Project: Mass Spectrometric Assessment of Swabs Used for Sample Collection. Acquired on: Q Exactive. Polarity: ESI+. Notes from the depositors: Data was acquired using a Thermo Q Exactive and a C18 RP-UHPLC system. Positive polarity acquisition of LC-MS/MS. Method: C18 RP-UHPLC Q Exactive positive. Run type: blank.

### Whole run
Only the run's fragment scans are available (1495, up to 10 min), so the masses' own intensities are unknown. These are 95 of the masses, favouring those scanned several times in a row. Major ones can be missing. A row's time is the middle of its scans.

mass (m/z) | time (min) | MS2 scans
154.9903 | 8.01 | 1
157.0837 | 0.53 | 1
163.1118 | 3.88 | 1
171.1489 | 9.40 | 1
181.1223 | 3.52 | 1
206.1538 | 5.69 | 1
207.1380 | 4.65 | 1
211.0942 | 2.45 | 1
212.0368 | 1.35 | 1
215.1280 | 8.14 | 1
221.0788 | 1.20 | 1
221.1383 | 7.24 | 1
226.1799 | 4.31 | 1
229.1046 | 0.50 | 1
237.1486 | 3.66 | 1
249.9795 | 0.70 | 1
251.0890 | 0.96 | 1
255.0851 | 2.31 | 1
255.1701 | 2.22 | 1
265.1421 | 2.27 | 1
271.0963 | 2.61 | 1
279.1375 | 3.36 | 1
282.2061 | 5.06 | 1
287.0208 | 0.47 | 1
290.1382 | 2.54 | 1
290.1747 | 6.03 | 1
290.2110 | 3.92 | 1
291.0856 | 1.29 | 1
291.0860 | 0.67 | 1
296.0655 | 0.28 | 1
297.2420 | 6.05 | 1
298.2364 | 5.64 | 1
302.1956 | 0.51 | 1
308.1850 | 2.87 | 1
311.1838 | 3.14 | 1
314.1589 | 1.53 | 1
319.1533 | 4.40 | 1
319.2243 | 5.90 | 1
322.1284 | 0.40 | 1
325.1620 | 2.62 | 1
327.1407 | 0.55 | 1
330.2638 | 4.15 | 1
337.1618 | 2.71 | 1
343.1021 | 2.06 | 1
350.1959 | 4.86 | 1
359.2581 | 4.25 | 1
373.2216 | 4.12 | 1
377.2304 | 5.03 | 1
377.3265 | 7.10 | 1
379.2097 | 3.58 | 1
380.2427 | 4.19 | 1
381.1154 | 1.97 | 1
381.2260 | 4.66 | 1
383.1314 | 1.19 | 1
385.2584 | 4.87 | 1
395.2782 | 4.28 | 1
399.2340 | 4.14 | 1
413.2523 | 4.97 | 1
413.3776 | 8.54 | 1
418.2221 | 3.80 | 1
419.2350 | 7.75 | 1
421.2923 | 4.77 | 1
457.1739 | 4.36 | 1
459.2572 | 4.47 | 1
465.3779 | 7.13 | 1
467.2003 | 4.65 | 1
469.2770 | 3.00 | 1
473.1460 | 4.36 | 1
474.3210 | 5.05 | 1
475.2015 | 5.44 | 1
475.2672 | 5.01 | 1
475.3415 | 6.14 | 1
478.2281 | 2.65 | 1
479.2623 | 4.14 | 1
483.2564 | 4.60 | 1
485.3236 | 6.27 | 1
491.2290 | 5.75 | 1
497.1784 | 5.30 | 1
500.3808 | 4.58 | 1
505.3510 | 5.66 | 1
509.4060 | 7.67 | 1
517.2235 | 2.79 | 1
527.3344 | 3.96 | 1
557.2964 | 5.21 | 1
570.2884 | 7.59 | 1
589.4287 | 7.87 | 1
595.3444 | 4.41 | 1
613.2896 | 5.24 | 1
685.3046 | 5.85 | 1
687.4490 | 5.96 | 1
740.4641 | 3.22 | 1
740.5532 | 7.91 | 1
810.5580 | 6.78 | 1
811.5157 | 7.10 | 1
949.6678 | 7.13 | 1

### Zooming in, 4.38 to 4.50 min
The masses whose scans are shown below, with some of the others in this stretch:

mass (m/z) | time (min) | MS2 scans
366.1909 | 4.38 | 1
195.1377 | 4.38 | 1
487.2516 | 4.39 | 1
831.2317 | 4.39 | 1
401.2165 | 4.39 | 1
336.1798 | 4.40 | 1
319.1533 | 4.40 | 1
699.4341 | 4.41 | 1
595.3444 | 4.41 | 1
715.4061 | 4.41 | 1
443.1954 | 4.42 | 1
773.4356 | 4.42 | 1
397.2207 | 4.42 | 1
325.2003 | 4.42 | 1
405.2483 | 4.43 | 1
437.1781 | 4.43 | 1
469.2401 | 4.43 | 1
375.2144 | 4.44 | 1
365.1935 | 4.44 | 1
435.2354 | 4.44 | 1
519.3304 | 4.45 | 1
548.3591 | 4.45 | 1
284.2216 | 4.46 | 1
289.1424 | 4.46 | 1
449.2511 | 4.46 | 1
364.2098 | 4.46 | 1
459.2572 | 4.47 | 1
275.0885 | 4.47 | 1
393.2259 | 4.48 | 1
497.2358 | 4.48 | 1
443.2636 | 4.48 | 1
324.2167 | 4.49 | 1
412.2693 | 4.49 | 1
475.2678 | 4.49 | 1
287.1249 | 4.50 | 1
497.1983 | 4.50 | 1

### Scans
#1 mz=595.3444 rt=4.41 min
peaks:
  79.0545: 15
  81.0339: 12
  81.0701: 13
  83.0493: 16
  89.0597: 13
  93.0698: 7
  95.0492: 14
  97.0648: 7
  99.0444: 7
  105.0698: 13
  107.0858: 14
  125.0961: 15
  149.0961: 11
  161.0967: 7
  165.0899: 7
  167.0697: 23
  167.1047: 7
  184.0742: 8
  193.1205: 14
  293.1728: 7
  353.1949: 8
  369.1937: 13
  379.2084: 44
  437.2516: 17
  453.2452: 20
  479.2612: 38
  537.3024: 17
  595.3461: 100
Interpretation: By mass alone: 149.0961 C10H13O+, 107.0858 C8H11+, 105.0698 C8H9+, 99.0444 C5H7O2+, 97.0648 C6H9O+, 95.0492 C6H7O+, 93.0698 C7H9+, 89.0597 C4H9O2+, 83.0493 C5H7O+, 81.0701 C6H9+, 81.0339 C5H5O+, 79.0545 C6H7+. Candidate ion formulas, none certain: C30H52NaO10+ 0.21. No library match.

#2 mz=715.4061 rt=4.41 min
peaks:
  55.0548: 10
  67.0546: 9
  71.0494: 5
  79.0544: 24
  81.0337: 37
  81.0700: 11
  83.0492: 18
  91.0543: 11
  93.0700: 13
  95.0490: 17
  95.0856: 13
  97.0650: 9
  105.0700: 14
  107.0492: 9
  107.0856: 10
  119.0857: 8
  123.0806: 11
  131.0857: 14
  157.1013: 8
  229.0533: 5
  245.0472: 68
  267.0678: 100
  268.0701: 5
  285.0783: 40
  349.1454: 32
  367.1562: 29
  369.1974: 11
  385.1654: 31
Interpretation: By mass alone: 157.1013 C12H13+, 131.0857 C10H11+, 119.0857 C9H11+, 107.0856 C8H11+, 107.0492 C7H7O+, 105.0700 C8H9+, 97.0650 C6H9O+, 95.0856 C7H11+, 95.0490 C6H7O+, 93.0700 C7H9+, 91.0543 C7H7+, 83.0492 C5H7O+, 81.0700 C6H9+, 81.0337 C5H5O+, 79.0544 C6H7+, 67.0546 C5H7+, 55.0548 C4H7+. No formula scored well. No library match.

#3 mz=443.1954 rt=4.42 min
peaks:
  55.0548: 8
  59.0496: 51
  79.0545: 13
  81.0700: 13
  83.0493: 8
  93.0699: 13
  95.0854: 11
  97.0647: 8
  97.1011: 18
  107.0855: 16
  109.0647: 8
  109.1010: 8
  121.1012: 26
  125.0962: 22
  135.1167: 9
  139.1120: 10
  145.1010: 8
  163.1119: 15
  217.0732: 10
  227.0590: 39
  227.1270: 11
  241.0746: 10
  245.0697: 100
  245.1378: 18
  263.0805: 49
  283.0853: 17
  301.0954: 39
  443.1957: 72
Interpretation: By mass alone: 163.1119 C11H15O+, 145.1010 C11H13+, 139.1120 C9H15O+, 135.1167 C10H15+, 121.1012 C9H13+, 109.1010 C8H13+, 109.0647 C7H9O+, 107.0855 C8H11+, 97.1011 C7H13+, 97.0647 C6H9O+, 95.0854 C7H11+, 93.0699 C7H9+, 83.0493 C5H7O+, 81.0700 C6H9+, 79.0545 C6H7+, 59.0496 C3H7O+, 55.0548 C4H7+. Candidate ion formulas, none certain: C19H31N4O6S+ 0.17. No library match.

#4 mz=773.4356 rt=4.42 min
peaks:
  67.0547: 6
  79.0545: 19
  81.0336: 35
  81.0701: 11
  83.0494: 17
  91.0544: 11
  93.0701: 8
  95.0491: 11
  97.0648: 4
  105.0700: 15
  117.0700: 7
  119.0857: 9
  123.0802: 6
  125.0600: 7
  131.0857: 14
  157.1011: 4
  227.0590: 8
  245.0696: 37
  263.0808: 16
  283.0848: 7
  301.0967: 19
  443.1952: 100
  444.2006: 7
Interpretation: By mass alone: 131.0857 C10H11+, 125.0600 C7H9O2+, 119.0857 C9H11+, 117.0700 C9H9+, 105.0700 C8H9+, 95.0491 C6H7O+, 93.0701 C7H9+, 91.0544 C7H7+, 83.0494 C5H7O+, 81.0701 C6H9+, 81.0336 C5H5O+, 79.0545 C6H7+, 67.0547 C5H7+. No formula scored well. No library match.

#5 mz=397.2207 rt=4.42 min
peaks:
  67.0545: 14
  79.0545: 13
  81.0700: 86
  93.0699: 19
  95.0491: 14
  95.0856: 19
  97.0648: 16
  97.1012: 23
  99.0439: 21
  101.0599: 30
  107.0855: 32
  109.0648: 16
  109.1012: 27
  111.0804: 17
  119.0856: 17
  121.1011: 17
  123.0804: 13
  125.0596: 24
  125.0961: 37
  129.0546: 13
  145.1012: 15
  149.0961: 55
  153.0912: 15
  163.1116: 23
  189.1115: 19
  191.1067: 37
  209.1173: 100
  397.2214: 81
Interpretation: Ion formula probably C21H33O7+. Another ion of the same compound would help confirm this.
Peak assignments:
- 67.0545: C5H7+
- 79.0545: C6H7+
- 81.0700: C6H9+
- 93.0699: C7H9+
- 95.0491: C6H7O+
- 95.0856: C7H11+
- 97.0648: C6H9O+
- 97.1012: C7H13+
- 99.0439: C5H7O2+
- 101.0599: C5H9O2+
- 107.0855: C8H11+
- 109.0648: C7H9O+
- 109.1012: C8H13+
- 111.0804: C7H11O+
- 119.0856: C9H11+
- 121.1011: C9H13+
- 125.0596: C7H9O2+
- 129.0546: C6H9O3+
- 145.1012: C11H13+
- 149.0961: C10H13O+
- 153.0912: C9H13O2+
- 163.1116: C11H15O+
- 189.1115: C9H17O4+
- 191.1067: C12H15O2+
- 209.1173: C12H17O3+
- 397.2214: C21H33O7+ precursor

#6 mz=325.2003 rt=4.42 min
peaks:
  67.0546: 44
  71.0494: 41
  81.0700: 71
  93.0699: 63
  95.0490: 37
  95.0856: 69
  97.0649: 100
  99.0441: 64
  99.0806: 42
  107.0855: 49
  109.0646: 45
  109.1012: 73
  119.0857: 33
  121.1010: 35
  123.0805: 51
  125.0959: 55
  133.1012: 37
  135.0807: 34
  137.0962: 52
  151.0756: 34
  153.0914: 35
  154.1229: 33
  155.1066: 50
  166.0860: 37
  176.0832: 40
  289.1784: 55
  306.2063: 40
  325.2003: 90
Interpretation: Ion formula probably C18H29O5+.
Peak assignments:
- 67.0546: C5H7+
- 71.0494: C4H7O+
- 81.0700: C6H9+
- 93.0699: C7H9+
- 95.0490: C6H7O+
- 95.0856: C7H11+
- 97.0649: C6H9O+
- 99.0441: C5H7O2+
- 99.0806: C6H11O+
- 107.0855: C8H11+
- 109.0646: C7H9O+
- 109.1012: C8H13+
- 119.0857: C9H11+
- 121.1010: C9H13+
- 133.1012: C10H13+
- 135.0807: C9H11O+
- 137.0962: C9H13O+
- 151.0756: C9H11O2+
- 153.0914: C9H13O2+
- 155.1066: C9H15O2+
- 176.0832: C11H12O2+•
- 325.2003: C18H29O5+ precursor

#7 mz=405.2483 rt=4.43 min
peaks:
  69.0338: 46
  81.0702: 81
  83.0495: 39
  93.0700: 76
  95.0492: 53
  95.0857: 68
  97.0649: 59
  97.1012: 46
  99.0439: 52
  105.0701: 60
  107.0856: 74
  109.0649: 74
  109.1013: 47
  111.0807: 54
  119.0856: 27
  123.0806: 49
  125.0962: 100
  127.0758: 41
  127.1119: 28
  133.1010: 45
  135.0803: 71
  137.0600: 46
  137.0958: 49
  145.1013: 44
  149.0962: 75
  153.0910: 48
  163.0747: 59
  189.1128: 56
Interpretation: Likely formula C20H36O8 ([M+H]+, ion C20H37O8+).
Peak assignments:
- 69.0338: C4H5O+
- 81.0702: C6H9+
- 83.0495: C5H7O+
- 93.0700: C7H9+
- 95.0492: C6H7O+
- 95.0857: C7H11+
- 97.0649: C6H9O+
- 97.1012: C7H13+
- 99.0439: C5H7O2+
- 105.0701: C8H9+
- 107.0856: C8H11+
- 109.0649: C7H9O+
- 109.1013: C8H13+
- 111.0807: C7H11O+
- 119.0856: C9H11+
- 127.0758: C7H11O2+
- 127.1119: C8H15O+
- 133.1010: C10H13+
- 135.0803: C9H11O+
- 137.0600: C8H9O2+
- 137.0958: C9H13O+
- 145.1013: C11H13+
- 149.0962: C10H13O+
- 153.0910: C9H13O2+
- 163.0747: C10H11O2+
- 189.1128: C9H17O4+

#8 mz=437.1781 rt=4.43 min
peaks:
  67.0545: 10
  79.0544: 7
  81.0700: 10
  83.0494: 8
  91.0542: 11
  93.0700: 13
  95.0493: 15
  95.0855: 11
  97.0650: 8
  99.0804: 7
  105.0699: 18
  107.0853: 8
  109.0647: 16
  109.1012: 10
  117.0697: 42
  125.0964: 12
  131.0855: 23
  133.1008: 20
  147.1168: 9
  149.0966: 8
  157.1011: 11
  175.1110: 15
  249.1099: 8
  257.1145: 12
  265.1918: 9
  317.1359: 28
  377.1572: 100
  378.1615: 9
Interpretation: Likely formula C20H30O9 ([M+Na]+, ion C20H30NaO9+).
Peak assignments:
- 67.0545: C5H7+
- 79.0544: C6H7+
- 81.0700: C6H9+
- 83.0494: C5H7O+
- 91.0542: C7H7+
- 93.0700: C7H9+
- 95.0493: C6H7O+
- 95.0855: C7H11+
- 97.0650: C6H9O+
- 99.0804: C6H11O+
- 105.0699: C8H9+
- 107.0853: C8H11+
- 109.0647: C7H9O+
- 109.1012: C8H13+
- 117.0697: C9H9+
- 131.0855: C10H11+
- 133.1008: C10H13+
- 147.1168: C11H15+
- 149.0966: C10H13O+
- 157.1011: C12H13+
- 175.1110: C12H15O+
- 249.1099: C12H18NaO4+
- 257.1145: C14H18NaO3+
- 317.1359: C16H22NaO5+
- 377.1572: C18H26NaO7+

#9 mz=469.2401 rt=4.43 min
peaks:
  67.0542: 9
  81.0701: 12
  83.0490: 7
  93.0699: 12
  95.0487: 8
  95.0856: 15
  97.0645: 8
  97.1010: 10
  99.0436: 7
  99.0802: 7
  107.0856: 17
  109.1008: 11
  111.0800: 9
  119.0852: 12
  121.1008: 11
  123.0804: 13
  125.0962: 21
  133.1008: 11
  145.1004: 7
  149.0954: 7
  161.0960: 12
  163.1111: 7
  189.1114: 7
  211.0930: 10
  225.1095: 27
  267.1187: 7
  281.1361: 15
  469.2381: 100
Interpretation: By mass alone: 133.1008 C10H13+, 121.1008 C9H13+, 119.0852 C9H11+, 109.1008 C8H13+, 107.0856 C8H11+, 97.1010 C7H13+, 95.0856 C7H11+, 93.0699 C7H9+, 83.0490 C5H7O+, 81.0701 C6H9+, 67.0542 C5H7+. No formula scored well. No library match.

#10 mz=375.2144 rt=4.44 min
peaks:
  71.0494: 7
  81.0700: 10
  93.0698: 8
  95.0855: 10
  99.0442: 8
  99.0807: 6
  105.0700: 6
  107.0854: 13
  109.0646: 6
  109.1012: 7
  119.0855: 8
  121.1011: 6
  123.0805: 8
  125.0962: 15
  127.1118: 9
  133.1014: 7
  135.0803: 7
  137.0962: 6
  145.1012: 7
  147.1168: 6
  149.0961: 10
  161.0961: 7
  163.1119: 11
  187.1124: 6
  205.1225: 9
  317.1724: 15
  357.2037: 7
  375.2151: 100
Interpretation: Ion formula probably C20H32NaO5+.
Peak assignments:
- 71.0494: C4H7O+
- 81.0700: C6H9+
- 93.0698: C7H9+
- 95.0855: C7H11+
- 99.0442: C5H7O2+
- 99.0807: C6H11O+
- 105.0700: C8H9+
- 107.0854: C8H11+
- 109.0646: C7H9O+
- 109.1012: C8H13+
- 119.0855: C9H11+
- 121.1011: C9H13+
- 127.1118: C8H15O+
- 133.1014: C10H13+
- 135.0803: C9H11O+
- 137.0962: C9H13O+
- 145.1012: C11H13+
- 147.1168: C11H15+
- 149.0961: C10H13O+
- 161.0961: C11H13O+
- 163.1119: C11H15O+
- 187.1124: C13H15O+
- 205.1225: C13H17O2+
- 317.1724: C17H26NaO4+
- 357.2037: C20H30NaO4+
- 375.2151: C20H32NaO5+ precursor

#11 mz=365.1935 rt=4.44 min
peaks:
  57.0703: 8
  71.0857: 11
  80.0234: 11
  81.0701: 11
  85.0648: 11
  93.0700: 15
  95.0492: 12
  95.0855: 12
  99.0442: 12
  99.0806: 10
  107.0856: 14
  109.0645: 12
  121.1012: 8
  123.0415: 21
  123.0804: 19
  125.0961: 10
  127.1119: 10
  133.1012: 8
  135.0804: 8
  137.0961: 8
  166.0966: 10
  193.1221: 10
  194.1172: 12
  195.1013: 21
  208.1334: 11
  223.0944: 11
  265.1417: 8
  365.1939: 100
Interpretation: Ion formula probably C18H30NaO6+.
Peak assignments:
- 57.0703: C4H9+
- 71.0857: C5H11+
- 81.0701: C6H9+
- 85.0648: C5H9O+
- 93.0700: C7H9+
- 95.0492: C6H7O+
- 95.0855: C7H11+
- 99.0442: C5H7O2+
- 99.0806: C6H11O+
- 107.0856: C8H11+
- 109.0645: C7H9O+
- 121.1012: C9H13+
- 123.0415: C5H8NaO2+
- 127.1119: C8H15O+
- 133.1012: C10H13+
- 135.0804: C9H11O+
- 137.0961: C9H13O+
- 193.1221: C12H17O2+
- 195.1013: C11H15O3+
- 223.0944: C10H16NaO4+
- 265.1417: C13H22NaO4+
- 365.1939: C18H30NaO6+ precursor

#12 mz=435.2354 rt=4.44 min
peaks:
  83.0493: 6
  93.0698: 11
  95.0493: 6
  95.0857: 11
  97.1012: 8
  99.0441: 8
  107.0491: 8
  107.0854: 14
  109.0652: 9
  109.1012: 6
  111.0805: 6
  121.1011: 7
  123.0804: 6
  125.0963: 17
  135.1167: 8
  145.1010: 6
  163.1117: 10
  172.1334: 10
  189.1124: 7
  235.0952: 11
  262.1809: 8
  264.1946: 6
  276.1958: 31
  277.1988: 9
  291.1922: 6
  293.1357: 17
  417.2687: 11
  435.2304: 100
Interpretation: By mass alone: 172.1334 C9H18NO2+, 163.1117 C11H15O+, 145.1010 C11H13+, 135.1167 C10H15+, 121.1011 C9H13+, 111.0805 C7H11O+, 109.1012 C8H13+, 109.0652 C7H9O+, 107.0854 C8H11+, 107.0491 C7H7O+, 99.0441 C5H7O2+, 97.1012 C7H13+, 95.0857 C7H11+, 95.0493 C6H7O+, 93.0698 C7H9+, 83.0493 C5H7O+. No formula scored well. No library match.

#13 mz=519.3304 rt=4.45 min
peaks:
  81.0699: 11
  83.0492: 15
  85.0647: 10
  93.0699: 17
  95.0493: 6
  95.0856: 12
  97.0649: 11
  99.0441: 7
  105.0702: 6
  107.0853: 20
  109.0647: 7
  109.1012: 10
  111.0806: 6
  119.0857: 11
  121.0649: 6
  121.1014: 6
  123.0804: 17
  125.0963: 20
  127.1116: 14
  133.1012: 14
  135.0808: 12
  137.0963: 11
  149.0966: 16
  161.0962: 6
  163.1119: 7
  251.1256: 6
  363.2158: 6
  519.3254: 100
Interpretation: By mass alone: 163.1119 C11H15O+, 149.0966 C10H13O+, 137.0963 C9H13O+, 135.0808 C9H11O+, 133.1012 C10H13+, 127.1116 C8H15O+, 121.1014 C9H13+, 121.0649 C8H9O+, 119.0857 C9H11+, 111.0806 C7H11O+, 109.1012 C8H13+, 109.0647 C7H9O+, 107.0853 C8H11+, 105.0702 C8H9+, 99.0441 C5H7O2+, 97.0649 C6H9O+, 95.0856 C7H11+, 95.0493 C6H7O+, 93.0699 C7H9+, 85.0647 C5H9O+, 83.0492 C5H7O+, 81.0699 C6H9+. No formula scored well. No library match.

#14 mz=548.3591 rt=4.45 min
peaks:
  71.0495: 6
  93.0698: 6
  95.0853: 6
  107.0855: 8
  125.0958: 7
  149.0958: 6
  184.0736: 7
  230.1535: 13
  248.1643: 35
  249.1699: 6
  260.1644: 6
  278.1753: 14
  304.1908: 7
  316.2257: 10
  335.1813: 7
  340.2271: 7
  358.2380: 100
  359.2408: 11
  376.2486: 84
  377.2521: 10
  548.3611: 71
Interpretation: By mass alone: 107.0855 C8H11+, 95.0853 C7H11+, 93.0698 C7H9+, 71.0495 C4H7O+. Candidate ion formulas, none certain: C31H50NO7+ 0.47. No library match.

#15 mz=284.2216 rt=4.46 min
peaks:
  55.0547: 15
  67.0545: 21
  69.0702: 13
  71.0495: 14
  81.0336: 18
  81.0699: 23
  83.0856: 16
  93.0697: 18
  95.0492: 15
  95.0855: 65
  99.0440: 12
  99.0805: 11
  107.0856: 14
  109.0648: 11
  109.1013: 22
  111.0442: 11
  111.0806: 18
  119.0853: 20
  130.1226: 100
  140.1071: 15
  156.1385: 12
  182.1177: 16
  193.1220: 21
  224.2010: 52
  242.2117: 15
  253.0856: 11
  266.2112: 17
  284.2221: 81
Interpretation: The ion is C16H30NO3+.
Peak assignments:
- 55.0547: C4H7+
- 67.0545: C5H7+
- 69.0702: C5H9+
- 71.0495: C4H7O+
- 81.0336: C5H5O+
- 81.0699: C6H9+
- 83.0856: C6H11+
- 93.0697: C7H9+
- 95.0492: C6H7O+
- 95.0855: C7H11+
- 99.0440: C5H7O2+
- 99.0805: C6H11O+
- 107.0856: C8H11+
- 109.0648: C7H9O+
- 109.1013: C8H13+
- 111.0442: C6H7O2+
- 111.0806: C7H11O+
- 119.0853: C9H11+
- 130.1226: C7H16NO+
- 140.1071: C8H14NO+
- 156.1385: C9H18NO+
- 182.1177: C10H16NO2+
- 224.2010: C14H26NO+
- 242.2117: C14H28NO2+
- 266.2112: C16H28NO2+
- 284.2221: C16H30NO3+ precursor

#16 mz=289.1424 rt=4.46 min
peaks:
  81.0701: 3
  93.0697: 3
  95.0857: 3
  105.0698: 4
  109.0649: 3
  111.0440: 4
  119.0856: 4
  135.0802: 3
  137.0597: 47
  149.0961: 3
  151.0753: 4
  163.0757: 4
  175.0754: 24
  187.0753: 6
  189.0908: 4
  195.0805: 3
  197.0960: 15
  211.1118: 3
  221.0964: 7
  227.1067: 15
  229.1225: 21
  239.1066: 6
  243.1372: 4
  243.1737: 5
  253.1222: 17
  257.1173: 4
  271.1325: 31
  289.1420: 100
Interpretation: Ion formula probably C17H21O4+.
Peak assignments:
- 81.0701: C6H9+
- 93.0697: C7H9+
- 95.0857: C7H11+
- 105.0698: C8H9+
- 109.0649: C7H9O+
- 111.0440: C6H7O2+
- 119.0856: C9H11+
- 135.0802: C9H11O+
- 137.0597: C8H9O2+
- 149.0961: C10H13O+
- 151.0753: C9H11O2+
- 163.0757: C10H11O2+
- 175.0754: C11H11O2+
- 187.0753: C12H11O2+
- 189.0908: C12H13O2+
- 195.0805: C14H11O+
- 197.0960: C14H13O+
- 211.1118: C15H15O+
- 221.0964: C16H13O+
- 227.1067: C15H15O2+
- 229.1225: C15H17O2+
- 239.1066: C16H15O2+
- 243.1372: C16H19O2+
- 253.1222: C17H17O2+
- 257.1173: C16H17O3+
- 271.1325: C17H19O3+
- 289.1420: C17H21O4+ precursor

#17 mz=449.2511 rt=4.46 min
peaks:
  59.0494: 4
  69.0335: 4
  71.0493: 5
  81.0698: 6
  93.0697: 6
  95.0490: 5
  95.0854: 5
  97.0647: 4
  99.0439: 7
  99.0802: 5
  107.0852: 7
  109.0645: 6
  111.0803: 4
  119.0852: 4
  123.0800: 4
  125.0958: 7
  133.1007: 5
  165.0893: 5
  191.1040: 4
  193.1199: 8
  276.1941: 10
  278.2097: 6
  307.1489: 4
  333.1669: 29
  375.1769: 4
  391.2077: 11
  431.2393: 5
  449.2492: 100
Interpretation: Candidate ion formulas, none certain: C23H38NaO7+ 0.61. If right, neutral C23H38O7, [M+Na]+. If C23H38NaO7+: assigned ions: 431.2393 C23H36NaO6+, 391.2077 C20H32NaO6+, 375.1769 C19H28NaO6+, 333.1669 C17H26NaO5+, 193.1199 C10H18NaO2+, 191.1040 C10H16NaO2+, 165.0893 C8H14NaO2+, 133.1007 C10H13+, 119.0852 C9H11+, 111.0803 C7H11O+, 109.0645 C7H9O+, 107.0852 C8H11+, 99.0802 C6H11O+, 99.0439 C5H7O2+, 97.0647 C6H9O+, 95.0854 C7H11+, 95.0490 C6H7O+, 93.0697 C7H9+, 81.0698 C6H9+, 71.0493 C4H7O+, 69.0335 C4H5O+, 59.0494 C3H7O+. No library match.

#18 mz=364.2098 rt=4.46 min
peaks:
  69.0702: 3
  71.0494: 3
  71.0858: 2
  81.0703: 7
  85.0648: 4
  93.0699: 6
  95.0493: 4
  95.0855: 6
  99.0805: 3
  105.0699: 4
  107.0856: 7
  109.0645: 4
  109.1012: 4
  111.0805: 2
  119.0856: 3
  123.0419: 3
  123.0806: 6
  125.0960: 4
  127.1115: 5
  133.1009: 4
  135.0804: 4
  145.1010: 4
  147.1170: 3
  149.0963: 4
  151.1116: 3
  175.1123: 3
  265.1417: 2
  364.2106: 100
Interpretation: The ion is C18H31NNaO5+. Another ion of the same compound would help confirm this.
Peak assignments:
- 69.0702: C5H9+
- 71.0494: C4H7O+
- 71.0858: C5H11+
- 81.0703: C6H9+
- 85.0648: C5H9O+
- 93.0699: C7H9+
- 95.0493: C6H7O+
- 95.0855: C7H11+
- 99.0805: C6H11O+
- 105.0699: C8H9+
- 107.0856: C8H11+
- 109.0645: C7H9O+
- 109.1012: C8H13+
- 111.0805: C7H11O+
- 119.0856: C9H11+
- 123.0419: C5H8NaO2+
- 127.1115: C8H15O+
- 133.1009: C10H13+
- 135.0804: C9H11O+
- 145.1010: C11H13+
- 147.1170: C11H15+
- 149.0963: C10H13O+
- 151.1116: C10H15O+
- 175.1123: C12H15O+
- 265.1417: C13H22NaO4+
- 364.2106: C18H31NNaO5+ precursor

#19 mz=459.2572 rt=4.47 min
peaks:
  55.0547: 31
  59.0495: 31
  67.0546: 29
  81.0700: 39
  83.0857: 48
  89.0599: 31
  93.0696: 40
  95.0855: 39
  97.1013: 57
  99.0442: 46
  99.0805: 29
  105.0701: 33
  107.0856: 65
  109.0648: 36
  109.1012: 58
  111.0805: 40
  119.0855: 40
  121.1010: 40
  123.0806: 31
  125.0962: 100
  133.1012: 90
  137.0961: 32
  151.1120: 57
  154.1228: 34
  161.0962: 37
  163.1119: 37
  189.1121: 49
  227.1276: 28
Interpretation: Ion formula probably C23H39O9+. A better scan would help confirm this.
Peak assignments:
- 55.0547: C4H7+
- 59.0495: C3H7O+
- 67.0546: C5H7+
- 81.0700: C6H9+
- 83.0857: C6H11+
- 89.0599: C4H9O2+
- 93.0696: C7H9+
- 95.0855: C7H11+
- 97.1013: C7H13+
- 99.0442: C5H7O2+
- 99.0805: C6H11O+
- 105.0701: C8H9+
- 107.0856: C8H11+
- 109.0648: C7H9O+
- 109.1012: C8H13+
- 111.0805: C7H11O+
- 119.0855: C9H11+
- 121.1010: C9H13+
- 133.1012: C10H13+
- 137.0961: C9H13O+
- 151.1120: C10H15O+
- 161.0962: C11H13O+
- 163.1119: C11H15O+
- 189.1121: C9H17O4+
- 227.1276: C12H19O4+

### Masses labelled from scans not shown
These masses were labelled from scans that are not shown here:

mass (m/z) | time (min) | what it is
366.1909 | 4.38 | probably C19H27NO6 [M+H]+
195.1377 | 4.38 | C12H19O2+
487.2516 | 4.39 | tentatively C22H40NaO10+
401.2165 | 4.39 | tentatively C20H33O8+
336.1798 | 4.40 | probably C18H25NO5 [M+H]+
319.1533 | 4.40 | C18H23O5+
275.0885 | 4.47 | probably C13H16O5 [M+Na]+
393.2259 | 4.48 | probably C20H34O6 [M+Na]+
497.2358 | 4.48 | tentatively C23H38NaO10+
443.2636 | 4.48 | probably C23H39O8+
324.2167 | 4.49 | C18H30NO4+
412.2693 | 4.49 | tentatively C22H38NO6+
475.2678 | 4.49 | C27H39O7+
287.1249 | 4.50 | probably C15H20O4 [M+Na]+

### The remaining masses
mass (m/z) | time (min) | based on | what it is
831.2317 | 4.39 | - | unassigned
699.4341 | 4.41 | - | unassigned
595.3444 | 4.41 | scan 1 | unassigned
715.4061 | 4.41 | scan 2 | unassigned
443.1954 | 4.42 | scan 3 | unassigned
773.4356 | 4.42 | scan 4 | unassigned
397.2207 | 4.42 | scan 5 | tentatively C21H33O7+
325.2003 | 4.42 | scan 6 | tentatively C18H29O5+
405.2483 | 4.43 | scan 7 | probably C20H36O8 [M+H]+
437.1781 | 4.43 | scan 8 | probably C20H30O9 [M+Na]+
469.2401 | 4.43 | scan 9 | unassigned
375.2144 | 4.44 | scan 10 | tentatively C20H32NaO5+
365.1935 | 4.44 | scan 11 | tentatively C18H30NaO6+
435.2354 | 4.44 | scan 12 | unassigned
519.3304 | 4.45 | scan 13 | unassigned
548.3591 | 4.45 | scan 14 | unassigned
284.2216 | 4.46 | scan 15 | C16H30NO3+
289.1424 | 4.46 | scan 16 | tentatively C17H21O4+
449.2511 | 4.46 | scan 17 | unassigned
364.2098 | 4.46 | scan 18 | probably C18H31NNaO5+
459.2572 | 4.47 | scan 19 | tentatively C23H39O9+
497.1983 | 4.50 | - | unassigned